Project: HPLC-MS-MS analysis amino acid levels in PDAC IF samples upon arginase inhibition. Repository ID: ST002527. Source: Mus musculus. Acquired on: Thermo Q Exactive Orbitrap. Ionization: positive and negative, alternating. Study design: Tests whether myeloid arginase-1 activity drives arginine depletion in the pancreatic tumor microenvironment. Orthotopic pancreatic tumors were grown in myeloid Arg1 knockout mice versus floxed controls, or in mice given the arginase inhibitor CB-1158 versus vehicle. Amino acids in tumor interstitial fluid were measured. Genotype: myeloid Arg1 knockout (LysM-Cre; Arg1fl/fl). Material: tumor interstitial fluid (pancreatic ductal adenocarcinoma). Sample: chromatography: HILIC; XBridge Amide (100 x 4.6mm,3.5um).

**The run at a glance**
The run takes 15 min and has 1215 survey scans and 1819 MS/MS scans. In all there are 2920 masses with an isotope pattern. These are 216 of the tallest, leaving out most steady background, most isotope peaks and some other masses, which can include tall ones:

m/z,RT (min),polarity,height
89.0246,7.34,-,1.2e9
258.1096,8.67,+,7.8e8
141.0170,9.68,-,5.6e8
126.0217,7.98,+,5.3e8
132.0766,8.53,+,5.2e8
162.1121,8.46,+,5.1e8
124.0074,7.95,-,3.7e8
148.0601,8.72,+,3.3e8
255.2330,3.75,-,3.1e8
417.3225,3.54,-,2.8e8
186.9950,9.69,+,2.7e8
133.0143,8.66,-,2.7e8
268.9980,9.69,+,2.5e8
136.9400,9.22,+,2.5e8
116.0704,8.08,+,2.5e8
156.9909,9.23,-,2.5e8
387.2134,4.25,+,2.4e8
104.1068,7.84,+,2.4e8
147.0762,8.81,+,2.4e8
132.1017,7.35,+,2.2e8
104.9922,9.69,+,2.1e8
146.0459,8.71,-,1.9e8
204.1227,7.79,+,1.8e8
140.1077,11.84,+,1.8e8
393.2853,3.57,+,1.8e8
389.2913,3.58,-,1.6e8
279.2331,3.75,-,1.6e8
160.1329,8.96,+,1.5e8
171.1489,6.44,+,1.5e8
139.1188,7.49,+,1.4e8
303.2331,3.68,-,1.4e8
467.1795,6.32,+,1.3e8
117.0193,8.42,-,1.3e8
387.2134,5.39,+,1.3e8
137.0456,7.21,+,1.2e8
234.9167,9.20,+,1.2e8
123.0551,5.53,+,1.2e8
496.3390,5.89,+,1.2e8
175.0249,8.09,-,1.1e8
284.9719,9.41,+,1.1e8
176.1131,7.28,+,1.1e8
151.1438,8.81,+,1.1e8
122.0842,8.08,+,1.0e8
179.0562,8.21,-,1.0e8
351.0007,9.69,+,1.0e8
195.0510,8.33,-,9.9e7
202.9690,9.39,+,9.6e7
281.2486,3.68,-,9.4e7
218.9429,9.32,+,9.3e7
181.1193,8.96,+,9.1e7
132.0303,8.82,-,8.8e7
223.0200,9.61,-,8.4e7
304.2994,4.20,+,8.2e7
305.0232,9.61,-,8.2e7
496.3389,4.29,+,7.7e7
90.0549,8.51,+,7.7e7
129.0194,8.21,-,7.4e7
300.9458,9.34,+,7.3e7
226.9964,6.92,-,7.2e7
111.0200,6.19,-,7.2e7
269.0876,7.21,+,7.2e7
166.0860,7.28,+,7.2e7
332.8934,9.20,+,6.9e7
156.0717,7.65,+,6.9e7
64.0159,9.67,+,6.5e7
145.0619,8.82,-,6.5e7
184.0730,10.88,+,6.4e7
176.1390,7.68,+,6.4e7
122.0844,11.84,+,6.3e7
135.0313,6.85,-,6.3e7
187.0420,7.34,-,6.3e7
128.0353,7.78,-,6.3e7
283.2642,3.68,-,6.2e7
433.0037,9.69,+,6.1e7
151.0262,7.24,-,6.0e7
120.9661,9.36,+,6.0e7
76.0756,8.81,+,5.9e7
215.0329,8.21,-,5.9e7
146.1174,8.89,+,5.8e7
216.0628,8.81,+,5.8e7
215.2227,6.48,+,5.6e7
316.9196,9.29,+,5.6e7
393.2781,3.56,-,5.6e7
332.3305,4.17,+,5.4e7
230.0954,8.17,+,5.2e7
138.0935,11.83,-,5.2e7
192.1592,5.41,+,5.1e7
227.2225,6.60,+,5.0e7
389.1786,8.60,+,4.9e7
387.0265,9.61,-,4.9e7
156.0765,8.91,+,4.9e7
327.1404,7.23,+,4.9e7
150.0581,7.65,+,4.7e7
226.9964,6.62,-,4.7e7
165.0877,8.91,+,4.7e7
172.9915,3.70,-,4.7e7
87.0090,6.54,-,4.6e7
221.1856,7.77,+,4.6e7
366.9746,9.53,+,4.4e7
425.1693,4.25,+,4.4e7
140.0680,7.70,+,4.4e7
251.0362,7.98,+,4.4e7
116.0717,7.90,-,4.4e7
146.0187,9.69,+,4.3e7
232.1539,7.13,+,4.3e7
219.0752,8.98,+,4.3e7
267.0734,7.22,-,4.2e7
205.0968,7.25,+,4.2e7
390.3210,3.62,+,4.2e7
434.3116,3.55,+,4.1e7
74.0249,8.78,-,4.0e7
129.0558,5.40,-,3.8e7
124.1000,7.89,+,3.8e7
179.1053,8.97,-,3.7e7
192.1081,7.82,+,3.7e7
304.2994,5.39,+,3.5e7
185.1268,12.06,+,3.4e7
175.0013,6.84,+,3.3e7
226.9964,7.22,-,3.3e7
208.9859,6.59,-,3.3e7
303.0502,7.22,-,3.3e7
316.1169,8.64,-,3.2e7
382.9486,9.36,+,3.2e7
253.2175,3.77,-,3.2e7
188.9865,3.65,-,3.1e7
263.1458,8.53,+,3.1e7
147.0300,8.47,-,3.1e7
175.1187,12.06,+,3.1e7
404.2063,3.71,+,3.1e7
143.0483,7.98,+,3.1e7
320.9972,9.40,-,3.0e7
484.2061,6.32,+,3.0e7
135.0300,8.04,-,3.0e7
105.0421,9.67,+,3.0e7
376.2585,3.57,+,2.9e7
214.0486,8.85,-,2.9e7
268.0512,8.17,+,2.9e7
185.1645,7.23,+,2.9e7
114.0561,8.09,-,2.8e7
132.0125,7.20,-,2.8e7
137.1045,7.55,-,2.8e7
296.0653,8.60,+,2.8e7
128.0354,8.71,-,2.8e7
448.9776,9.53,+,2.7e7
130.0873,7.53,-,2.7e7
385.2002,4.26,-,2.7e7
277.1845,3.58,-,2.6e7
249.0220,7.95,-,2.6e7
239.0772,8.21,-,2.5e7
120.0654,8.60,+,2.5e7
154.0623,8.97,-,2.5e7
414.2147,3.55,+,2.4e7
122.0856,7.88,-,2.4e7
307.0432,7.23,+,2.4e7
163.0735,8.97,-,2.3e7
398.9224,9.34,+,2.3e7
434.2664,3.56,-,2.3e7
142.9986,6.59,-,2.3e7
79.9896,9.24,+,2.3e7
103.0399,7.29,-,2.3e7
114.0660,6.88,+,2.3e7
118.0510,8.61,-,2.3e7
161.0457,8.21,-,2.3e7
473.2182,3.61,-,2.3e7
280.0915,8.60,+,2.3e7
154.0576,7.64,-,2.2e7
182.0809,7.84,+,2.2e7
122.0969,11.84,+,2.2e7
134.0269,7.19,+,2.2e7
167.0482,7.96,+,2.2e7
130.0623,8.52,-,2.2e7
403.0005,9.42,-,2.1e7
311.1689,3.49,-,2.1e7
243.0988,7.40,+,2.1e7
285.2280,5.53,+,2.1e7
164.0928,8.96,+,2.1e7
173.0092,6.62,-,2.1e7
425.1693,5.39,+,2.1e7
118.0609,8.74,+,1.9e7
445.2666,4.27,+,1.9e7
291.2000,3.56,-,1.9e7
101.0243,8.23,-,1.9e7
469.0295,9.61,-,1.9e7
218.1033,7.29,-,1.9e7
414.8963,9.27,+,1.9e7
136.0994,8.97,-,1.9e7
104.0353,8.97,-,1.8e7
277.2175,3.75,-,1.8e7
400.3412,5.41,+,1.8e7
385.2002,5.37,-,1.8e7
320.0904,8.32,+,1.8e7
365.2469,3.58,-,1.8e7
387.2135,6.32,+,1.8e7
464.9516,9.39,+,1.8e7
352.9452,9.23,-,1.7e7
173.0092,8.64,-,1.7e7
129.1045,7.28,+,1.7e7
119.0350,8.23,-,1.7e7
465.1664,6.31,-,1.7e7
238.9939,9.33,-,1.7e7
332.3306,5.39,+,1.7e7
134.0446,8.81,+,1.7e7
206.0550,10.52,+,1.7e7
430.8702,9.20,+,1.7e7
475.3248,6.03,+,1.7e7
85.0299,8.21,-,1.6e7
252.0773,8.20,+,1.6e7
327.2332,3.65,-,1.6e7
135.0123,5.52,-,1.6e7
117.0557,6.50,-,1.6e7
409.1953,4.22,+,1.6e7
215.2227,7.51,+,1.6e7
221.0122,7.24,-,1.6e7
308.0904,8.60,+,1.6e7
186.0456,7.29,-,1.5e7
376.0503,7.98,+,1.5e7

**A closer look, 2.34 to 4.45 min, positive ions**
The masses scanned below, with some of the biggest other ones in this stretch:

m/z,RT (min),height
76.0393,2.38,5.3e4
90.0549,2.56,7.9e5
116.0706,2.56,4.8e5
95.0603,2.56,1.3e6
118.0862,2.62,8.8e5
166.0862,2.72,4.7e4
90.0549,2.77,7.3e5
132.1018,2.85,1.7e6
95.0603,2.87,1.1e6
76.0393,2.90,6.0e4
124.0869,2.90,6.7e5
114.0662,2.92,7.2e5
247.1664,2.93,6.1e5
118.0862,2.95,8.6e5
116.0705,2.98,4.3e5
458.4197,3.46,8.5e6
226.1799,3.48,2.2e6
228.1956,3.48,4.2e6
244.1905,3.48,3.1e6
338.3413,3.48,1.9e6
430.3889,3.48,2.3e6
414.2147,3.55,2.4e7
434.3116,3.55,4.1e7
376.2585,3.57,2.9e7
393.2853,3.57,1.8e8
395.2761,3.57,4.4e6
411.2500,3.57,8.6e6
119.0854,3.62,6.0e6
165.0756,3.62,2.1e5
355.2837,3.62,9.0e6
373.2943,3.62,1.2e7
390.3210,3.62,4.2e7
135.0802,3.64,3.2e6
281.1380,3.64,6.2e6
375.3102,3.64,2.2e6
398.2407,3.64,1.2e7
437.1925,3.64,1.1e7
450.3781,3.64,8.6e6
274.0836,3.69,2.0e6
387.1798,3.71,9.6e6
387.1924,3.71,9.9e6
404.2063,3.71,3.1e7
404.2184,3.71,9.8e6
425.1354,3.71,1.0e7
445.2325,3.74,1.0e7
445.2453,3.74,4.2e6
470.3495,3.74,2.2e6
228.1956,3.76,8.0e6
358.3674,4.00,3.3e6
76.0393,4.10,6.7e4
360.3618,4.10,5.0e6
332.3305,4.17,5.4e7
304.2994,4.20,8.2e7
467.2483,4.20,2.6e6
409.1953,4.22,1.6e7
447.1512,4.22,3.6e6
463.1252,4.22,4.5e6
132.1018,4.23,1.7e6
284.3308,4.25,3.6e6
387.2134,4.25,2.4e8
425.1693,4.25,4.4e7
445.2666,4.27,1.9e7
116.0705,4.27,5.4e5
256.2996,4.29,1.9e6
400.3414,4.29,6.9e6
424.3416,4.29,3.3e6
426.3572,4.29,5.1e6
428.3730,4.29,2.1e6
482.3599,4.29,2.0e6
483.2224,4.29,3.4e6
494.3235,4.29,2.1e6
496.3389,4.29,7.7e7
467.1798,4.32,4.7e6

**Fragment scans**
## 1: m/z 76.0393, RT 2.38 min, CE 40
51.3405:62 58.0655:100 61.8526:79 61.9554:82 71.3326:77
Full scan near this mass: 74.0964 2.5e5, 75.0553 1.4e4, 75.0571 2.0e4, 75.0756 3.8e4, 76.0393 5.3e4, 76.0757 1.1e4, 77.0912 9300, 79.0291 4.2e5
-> Tentative composition C2H6NO2+. This scan alone may not settle the call. Much of the strong signal is not assigned to this ion.

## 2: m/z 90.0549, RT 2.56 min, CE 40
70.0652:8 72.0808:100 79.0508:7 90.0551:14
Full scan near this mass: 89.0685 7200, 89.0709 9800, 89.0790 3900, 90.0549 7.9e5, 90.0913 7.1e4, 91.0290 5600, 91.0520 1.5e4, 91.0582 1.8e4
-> Tentative composition C3H8NO2+. Much of the strong signal is not assigned to this ion.

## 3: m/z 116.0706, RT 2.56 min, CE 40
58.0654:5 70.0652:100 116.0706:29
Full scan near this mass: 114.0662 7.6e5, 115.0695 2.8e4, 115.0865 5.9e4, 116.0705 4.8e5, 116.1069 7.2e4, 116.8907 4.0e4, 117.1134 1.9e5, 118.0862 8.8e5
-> [M+H]+ of C5H9NO2; best candidate, uncertain: Proline, O=C(O)C1CCCN1. Class: Carboxylic acids and derivatives.
Ranked candidates for C5H9NO2 [M+H]+: Proline, O=C(O)C1CCCN1, p=0.59; something else, p=0.41
Peaks: m/z 58.0654 C3H8N+ (C2H2O2 lost); m/z 70.0652 C4H8N+ (CH2O2 lost); m/z 116.0706 C5H10NO2+ (precursor)

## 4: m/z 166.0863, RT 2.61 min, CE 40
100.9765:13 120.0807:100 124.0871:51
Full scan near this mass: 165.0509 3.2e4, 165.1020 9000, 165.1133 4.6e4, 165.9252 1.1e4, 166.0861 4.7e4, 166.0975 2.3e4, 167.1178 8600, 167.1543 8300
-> Ion C9H12NO2+, likely [M+H]+ of C9H11NO2; structure open. The spectrum may be mixed.
Ranked candidates for C9H11NO2 [M+H]+: Phenylalanine, NC(Cc1ccccc1)C(=O)O, p=0.11; something else, p=0.89
Peaks: m/z 120.0807 C8H10N+ (CH2O2 lost)

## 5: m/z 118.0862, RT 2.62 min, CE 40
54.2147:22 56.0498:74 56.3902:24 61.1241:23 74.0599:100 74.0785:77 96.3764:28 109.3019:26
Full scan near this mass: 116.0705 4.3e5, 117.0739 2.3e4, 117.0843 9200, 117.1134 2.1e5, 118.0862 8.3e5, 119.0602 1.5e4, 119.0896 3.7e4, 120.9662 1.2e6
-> Ion formula C5H12NO2+; adduct and structure open. Much of the strong signal is not assigned to this ion.

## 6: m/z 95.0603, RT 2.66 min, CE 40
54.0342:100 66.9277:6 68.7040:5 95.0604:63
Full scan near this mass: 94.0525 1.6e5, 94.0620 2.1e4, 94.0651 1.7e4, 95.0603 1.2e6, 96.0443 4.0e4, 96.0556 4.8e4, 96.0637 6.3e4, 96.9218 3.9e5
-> Ion formula C5H7N2+; adduct and structure open. This scan alone may not settle the call.
Peaks: m/z 54.0342 C3H4N+ (C2H3N lost); m/z 95.0604 C5H7N2+ (precursor)

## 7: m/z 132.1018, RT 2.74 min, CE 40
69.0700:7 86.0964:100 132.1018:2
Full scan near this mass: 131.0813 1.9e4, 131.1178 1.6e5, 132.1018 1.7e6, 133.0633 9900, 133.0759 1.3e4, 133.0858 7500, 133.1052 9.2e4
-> Tentatively Isoleucine, CCC(C)C(N)C(=O)O or a related isomer (C6H13NO2, [M+H]+). Class: Carboxylic acids and derivatives.
Ranked candidates for C6H13NO2 [M+H]+: Isoleucine, CCC(C)C(N)C(=O)O, p=0.32; Leucine, CC(C)CC(N)C(=O)O, p=0.09; Norleucine, CCCCC(N)C(=O)O, p=0.03; something else, p=0.56
Peaks: m/z 69.0700 C5H9+ (CH5NO2 lost); m/z 86.0964 C5H12N+ (CH2O2 lost); m/z 132.1018 C6H14NO2+ (precursor)

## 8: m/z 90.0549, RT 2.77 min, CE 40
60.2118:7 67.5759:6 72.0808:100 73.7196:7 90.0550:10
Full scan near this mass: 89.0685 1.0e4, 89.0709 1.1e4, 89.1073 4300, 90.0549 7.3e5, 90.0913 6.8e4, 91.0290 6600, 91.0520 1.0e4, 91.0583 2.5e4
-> Ion formula C3H8NO2+; adduct and structure open. This scan alone may not settle the call. Much of the strong signal is not assigned to this ion.

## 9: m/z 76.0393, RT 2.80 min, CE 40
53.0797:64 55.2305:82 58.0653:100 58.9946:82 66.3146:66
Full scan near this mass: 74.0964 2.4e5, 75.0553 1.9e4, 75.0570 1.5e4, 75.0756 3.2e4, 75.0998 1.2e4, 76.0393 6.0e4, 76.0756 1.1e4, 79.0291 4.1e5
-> Ion formula C2H6NO2+; adduct and structure open. Much of the strong signal is not assigned to this ion.

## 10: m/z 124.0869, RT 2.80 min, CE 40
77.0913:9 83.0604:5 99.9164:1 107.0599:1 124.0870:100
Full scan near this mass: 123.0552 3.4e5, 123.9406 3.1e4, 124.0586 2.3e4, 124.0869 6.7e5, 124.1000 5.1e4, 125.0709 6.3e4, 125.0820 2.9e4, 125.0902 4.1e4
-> Ion formula C6H10N3+; adduct and structure open.

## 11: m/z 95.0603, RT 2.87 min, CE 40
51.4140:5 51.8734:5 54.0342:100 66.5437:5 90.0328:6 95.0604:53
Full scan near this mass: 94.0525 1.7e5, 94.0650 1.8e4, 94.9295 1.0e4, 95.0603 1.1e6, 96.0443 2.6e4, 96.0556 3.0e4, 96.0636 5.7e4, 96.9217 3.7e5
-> Ion formula C5H7N2+; adduct and structure open. This scan alone may not settle the call.
Peaks: m/z 54.0342 C3H4N+ (C2H3N lost); m/z 95.0604 C5H7N2+ (precursor)

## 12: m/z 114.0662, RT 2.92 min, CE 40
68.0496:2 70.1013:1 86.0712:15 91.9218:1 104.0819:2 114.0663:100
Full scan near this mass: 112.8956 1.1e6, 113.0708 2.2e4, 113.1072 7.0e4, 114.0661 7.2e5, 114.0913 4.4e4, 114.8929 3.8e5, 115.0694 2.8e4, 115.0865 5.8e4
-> Ion C4H8N3O+, likely [M+H]+ of C4H7N3O; structure open.
Ranked candidates for C4H7N3O [M+H]+: Creatinine, Cn1cc(O)nc1N, p=0.14; something else, p=0.86
Peaks: m/z 86.0712 C3H8N3+ (CO lost); m/z 114.0663 C4H8N3O+ (precursor)

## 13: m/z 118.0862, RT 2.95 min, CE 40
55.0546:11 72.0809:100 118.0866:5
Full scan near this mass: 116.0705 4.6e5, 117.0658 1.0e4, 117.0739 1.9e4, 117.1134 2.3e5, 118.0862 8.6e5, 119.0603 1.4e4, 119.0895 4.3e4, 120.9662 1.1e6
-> Ion formula C5H12NO2+; adduct and structure open. Class: Carboxylic acids and derivatives.
Peaks: m/z 55.0546 C4H7+ (CH5NO2 lost); m/z 72.0809 C4H10N+ (CH2O2 lost); m/z 118.0866 C5H12NO2+ (precursor)

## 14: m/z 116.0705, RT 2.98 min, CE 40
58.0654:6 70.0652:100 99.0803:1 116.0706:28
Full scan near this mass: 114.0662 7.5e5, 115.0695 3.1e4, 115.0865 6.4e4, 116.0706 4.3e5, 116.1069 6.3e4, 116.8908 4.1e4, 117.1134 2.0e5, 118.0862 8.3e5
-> [M+H]+ of C5H9NO2; best candidate, uncertain: Proline, O=C(O)C1CCCN1. Class: Carboxylic acids and derivatives.
Ranked candidates for C5H9NO2 [M+H]+: Proline, O=C(O)C1CCCN1, p=0.59; something else, p=0.41
Peaks: m/z 58.0654 C3H8N+ (C2H2O2 lost); m/z 70.0652 C4H8N+ (CH2O2 lost); m/z 116.0706 C5H10NO2+ (precursor)

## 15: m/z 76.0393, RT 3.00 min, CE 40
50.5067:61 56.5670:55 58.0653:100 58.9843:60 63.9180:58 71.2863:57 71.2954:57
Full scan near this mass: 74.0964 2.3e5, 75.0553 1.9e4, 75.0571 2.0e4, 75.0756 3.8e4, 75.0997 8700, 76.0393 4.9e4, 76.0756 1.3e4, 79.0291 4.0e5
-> Ion formula C2H6NO2+; adduct and structure open. Much of the strong signal is not assigned to this ion.

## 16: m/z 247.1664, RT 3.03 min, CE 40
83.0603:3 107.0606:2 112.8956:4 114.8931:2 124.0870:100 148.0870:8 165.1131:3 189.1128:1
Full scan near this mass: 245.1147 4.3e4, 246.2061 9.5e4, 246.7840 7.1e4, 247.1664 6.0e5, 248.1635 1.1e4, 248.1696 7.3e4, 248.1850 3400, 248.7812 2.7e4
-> Tentative composition C12H19N6+.
Peaks: m/z 124.0870 C6H10N3+ (C6H9N3 lost); m/z 148.0870 C8H10N3+ (C4H9N3 lost)

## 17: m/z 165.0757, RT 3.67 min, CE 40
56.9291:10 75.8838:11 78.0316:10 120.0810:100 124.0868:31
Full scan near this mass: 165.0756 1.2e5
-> Formula: undetermined. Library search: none.

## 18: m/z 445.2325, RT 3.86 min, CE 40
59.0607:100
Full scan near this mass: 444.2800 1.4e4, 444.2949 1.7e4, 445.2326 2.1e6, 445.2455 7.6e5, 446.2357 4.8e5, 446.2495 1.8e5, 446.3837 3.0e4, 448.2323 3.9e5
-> Ion formula C24H33N2O6+; adduct and structure open. Another ion of the same compound would help confirm this.
Peaks: m/z 59.0607 C2H7N2+

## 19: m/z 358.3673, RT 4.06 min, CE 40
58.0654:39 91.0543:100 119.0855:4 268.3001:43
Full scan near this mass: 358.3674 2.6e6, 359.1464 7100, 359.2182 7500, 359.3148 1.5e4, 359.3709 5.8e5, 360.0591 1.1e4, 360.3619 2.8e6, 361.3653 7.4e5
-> Tentative composition C22H48NO2+.

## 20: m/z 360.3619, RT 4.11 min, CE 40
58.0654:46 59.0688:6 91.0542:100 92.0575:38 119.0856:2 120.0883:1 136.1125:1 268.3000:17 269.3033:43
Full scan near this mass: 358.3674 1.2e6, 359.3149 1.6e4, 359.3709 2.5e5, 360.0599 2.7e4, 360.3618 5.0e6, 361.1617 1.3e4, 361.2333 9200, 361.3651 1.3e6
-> Cetalkonium, CCCCCCCCCCCCCCCC[N+](C)(C)Cc1ccccc1 or a close isomer (C25H46N, [M]+). Class: Benzene and substituted derivatives. This scan alone may not settle the call.
Peaks: m/z 58.0654 C3H8N+; m/z 91.0542 C7H7+; m/z 268.3000 C18H38N+ (C7H8 lost)

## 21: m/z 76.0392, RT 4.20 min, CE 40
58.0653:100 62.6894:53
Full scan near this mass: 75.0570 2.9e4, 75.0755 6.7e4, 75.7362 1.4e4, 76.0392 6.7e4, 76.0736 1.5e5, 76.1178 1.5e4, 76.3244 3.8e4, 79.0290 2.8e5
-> Tentative composition C2H6NO2+. This scan alone may not settle the call. Much of the strong signal is not assigned to this ion. The spectrum may be mixed.

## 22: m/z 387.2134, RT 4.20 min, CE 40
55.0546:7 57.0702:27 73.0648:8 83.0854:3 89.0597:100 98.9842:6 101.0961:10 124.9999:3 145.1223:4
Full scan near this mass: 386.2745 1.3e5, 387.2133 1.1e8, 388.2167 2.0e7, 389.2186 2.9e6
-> [M+H]+ of C16H35O8P; best candidate, uncertain: bis[2-(2-butoxyethoxy)ethyl] hydrogen phosphate, CCCCOCCOCCOP(=O)(O)OCCOCCOCCCC. Class: Organic phosphoric acids and derivatives.
Ranked candidates for C16H35O8P [M+H]+: bis[2-(2-butoxyethoxy)ethyl] hydrogen phosphate, CCCCOCCOCCOP(=O)(O)OCCOCCOCCCC, p=0.70; something else, p=0.30
Peaks: m/z 55.0546 C4H7+; m/z 57.0702 C4H9+; m/z 73.0648 C4H9O+; m/z 89.0597 C4H9O2+; m/z 98.9842 H4O4P+; m/z 101.0961 C6H13O+; m/z 145.1223 C8H17O2+

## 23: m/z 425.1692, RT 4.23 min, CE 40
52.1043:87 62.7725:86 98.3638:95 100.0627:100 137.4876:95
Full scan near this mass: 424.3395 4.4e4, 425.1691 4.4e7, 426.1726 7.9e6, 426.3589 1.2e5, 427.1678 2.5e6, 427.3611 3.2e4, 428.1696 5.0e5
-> Elutes with scan 22, and together they fit one molecule, C16H35O8P, as [M+H]+ there and [M+K]+ here. The ion is then C16H35KO8P+.

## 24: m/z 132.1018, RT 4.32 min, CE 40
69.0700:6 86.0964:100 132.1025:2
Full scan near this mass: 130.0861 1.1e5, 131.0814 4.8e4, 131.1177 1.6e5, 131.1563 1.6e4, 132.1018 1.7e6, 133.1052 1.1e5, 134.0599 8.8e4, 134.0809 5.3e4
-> Tentatively Isoleucine, CCC(C)C(N)C(=O)O or a related isomer (C6H13NO2, [M+H]+). Class: Carboxylic acids and derivatives.
Ranked candidates for C6H13NO2 [M+H]+: Isoleucine, CCC(C)C(N)C(=O)O, p=0.32; Leucine, CC(C)CC(N)C(=O)O, p=0.09; Norleucine, CCCCC(N)C(=O)O, p=0.03; something else, p=0.56
Peaks: m/z 69.0700 C5H9+ (CH5NO2 lost); m/z 86.0964 C5H12N+ (CH2O2 lost); m/z 132.1025 C6H14NO2+ (precursor)

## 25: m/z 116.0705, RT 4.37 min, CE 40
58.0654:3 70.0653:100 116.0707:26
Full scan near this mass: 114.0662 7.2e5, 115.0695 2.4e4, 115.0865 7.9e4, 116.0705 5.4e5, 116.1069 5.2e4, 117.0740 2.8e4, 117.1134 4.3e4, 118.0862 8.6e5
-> [M+H]+ of C5H9NO2; best candidate, uncertain: Proline, O=C(O)C1CCCN1. Class: Carboxylic acids and derivatives.
Ranked candidates for C5H9NO2 [M+H]+: Proline, O=C(O)C1CCCN1, p=0.59; something else, p=0.41
Peaks: m/z 70.0653 C4H8N+ (CH2O2 lost); m/z 116.0707 C5H10NO2+ (precursor)

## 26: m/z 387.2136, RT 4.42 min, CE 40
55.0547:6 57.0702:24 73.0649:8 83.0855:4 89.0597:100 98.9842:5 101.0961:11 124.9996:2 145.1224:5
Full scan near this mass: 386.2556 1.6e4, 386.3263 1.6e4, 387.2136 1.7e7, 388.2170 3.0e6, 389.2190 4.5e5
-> [M+H]+ of C16H35O8P; best candidate, uncertain: bis[2-(2-butoxyethoxy)ethyl] hydrogen phosphate, CCCCOCCOCCOP(=O)(O)OCCOCCOCCCC. Class: Organic phosphoric acids and derivatives.
Ranked candidates for C16H35O8P [M+H]+: bis[2-(2-butoxyethoxy)ethyl] hydrogen phosphate, CCCCOCCOCCOP(=O)(O)OCCOCCOCCCC, p=0.70; something else, p=0.30
Peaks: m/z 55.0547 C4H7+; m/z 57.0702 C4H9+; m/z 73.0649 C4H9O+; m/z 89.0597 C4H9O2+; m/z 98.9842 H4O4P+; m/z 101.0961 C6H13O+; m/z 145.1224 C8H17O2+

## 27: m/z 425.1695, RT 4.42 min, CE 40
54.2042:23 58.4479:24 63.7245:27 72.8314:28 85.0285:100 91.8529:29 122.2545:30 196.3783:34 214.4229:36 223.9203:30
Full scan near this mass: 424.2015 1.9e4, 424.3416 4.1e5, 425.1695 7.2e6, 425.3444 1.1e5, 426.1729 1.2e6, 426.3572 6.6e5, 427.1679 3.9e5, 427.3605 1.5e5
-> This mass peaks at the same time as that of scan 22, and together they fit one molecule, C16H35O8P, as [M+H]+ there and [M+K]+ here. That would make the ion C16H35KO8P+.

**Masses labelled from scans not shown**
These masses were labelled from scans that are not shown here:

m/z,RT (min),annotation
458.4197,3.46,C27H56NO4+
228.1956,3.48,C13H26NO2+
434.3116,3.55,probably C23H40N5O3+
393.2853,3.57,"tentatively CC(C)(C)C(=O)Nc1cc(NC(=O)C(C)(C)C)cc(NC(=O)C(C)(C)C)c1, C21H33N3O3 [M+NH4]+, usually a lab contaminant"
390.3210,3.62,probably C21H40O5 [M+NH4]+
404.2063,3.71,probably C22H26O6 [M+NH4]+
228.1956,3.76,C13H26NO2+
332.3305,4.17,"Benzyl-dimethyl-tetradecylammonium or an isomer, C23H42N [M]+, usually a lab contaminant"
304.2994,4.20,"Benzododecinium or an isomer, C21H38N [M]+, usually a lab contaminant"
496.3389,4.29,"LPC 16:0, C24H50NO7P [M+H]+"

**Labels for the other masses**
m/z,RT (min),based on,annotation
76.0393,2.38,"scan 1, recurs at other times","tentatively C2H6NO2+ (the spectrum may be mixed) (perhaps background, or a peak's tail)"
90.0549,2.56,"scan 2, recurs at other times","tentatively C3H8NO2+ (the spectrum may be mixed) (perhaps background, or a peak's tail)"
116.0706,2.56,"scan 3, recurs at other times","tentatively Proline, C5H9NO2 [M+H]+ (perhaps background, or a peak's tail)"
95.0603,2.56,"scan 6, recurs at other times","probably C5H7N2+ (perhaps background, or a peak's tail)"
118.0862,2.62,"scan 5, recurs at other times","probably C5H12NO2+ (the spectrum may be mixed) (perhaps background, or a peak's tail)"
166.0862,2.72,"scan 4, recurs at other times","probably C9H11NO2 [M+H]+ (the spectrum may be mixed) (perhaps background, or a peak's tail)"
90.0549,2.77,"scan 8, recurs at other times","probably C3H8NO2+ (the spectrum may be mixed) (perhaps background, or a peak's tail)"
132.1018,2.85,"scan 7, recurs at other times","tentatively Isoleucine or an isomer, C6H13NO2 [M+H]+ (perhaps background, or a peak's tail)"
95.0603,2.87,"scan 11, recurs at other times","probably C5H7N2+ (perhaps background, or a peak's tail)"
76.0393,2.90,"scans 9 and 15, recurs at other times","probably C2H6NO2+ (the spectrum may be mixed) (perhaps background, or a peak's tail)"
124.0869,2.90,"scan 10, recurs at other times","probably C6H10N3+ (perhaps background, or a peak's tail)"
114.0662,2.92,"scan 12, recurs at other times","probably C4H7N3O [M+H]+ (perhaps background, or a peak's tail)"
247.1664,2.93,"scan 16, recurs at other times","tentatively C12H19N6+ (perhaps background, or a peak's tail)"
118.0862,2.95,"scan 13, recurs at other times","C5H12NO2+ (perhaps background, or a peak's tail)"
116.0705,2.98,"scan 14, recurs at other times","tentatively Proline, C5H9NO2 [M+H]+ (perhaps background, or a peak's tail)"
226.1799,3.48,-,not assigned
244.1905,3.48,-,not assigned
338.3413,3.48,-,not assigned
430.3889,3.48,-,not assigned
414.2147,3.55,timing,"probably [M+K]+ of the molecule that gives 393.2853 (C21H33N3O3), usually a lab contaminant"
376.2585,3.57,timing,"probably [M+H]+ of the molecule that gives 393.2853 (C21H33N3O3), usually a lab contaminant"
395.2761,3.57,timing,probably [M+Na]+ of the molecule that gives 390.3210 (C21H40O5)
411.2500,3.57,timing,probably [M+K]+ of the molecule that gives 390.3210 (C21H40O5)
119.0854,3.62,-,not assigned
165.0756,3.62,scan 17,not assigned
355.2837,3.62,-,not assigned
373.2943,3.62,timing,probably [M+H]+ of the molecule that gives 390.3210 (C21H40O5)
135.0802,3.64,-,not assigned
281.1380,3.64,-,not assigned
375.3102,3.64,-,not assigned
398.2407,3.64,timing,"probably [M+Na]+ of the molecule that gives 393.2853 (C21H33N3O3), usually a lab contaminant"
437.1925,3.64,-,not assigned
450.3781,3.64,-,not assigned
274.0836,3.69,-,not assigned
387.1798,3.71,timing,probably [M+H]+ of the molecule that gives 404.2063 (C22H26O6)
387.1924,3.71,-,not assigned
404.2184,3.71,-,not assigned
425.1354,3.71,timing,probably [M+K]+ of the molecule that gives 404.2063 (C22H26O6)
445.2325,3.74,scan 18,probably C24H33N2O6+
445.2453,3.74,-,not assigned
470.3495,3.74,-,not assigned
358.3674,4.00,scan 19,tentatively C22H48NO2+
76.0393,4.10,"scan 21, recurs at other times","tentatively C2H6NO2+ (the spectrum may be mixed) (perhaps background, or a peak's tail)"
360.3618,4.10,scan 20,"likely Cetalkonium or an isomer, C25H46N [M]+, usually a lab contaminant"
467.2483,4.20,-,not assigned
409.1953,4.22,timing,"probably [M+Na]+ of the molecule that gives 387.2134 (C16H35O8P), usually a lab contaminant"
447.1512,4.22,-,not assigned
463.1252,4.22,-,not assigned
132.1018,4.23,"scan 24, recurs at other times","tentatively Isoleucine or an isomer, C6H13NO2 [M+H]+ (perhaps background, or a peak's tail)"
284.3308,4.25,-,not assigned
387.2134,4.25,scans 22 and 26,"tentatively bis[2-(2-butoxyethoxy)ethyl] hydrogen phosphate, C16H35O8P [M+H]+, usually a lab contaminant"
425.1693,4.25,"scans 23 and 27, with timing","probably [M+K]+ of the molecule that gives 387.2134 (C16H35O8P), usually a lab contaminant"
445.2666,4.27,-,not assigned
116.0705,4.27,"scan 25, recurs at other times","tentatively Proline, C5H9NO2 [M+H]+ (perhaps background, or a peak's tail)"
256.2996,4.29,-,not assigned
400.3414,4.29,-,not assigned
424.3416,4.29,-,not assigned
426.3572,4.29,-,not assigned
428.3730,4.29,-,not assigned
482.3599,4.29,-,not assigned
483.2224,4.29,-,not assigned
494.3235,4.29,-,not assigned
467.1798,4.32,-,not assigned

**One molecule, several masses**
- At 3.57 min, 4 masses probably come from one molecule, tentatively CC(C)(C)C(=O)Nc1cc(NC(=O)C(C)(C)C)cc(NC(=O)C(C)(C)C)c1 (C21H33N3O3), usually a lab contaminant: 393.2853 [M+NH4]+, 376.2585 [M+H]+, 398.2407 [M+Na]+ and 414.2147 [M+K]+.
- At 3.62 min, 4 masses probably come from one molecule, C21H40O5: 390.3210 [M+NH4]+, 373.2943 [M+H]+, 395.2761 [M+Na]+ and 411.2500 [M+K]+.
- At 3.71 min, 3 masses probably come from one molecule, C22H26O6: 404.2063 [M+NH4]+, 387.1798 [M+H]+ and 425.1354 [M+K]+.
- At 4.25 min, 3 masses probably come from one molecule, tentatively bis[2-(2-butoxyethoxy)ethyl] hydrogen phosphate (C16H35O8P), usually a lab contaminant: 387.2134 [M+H]+, 409.1953 [M+Na]+ and 425.1693 [M+K]+.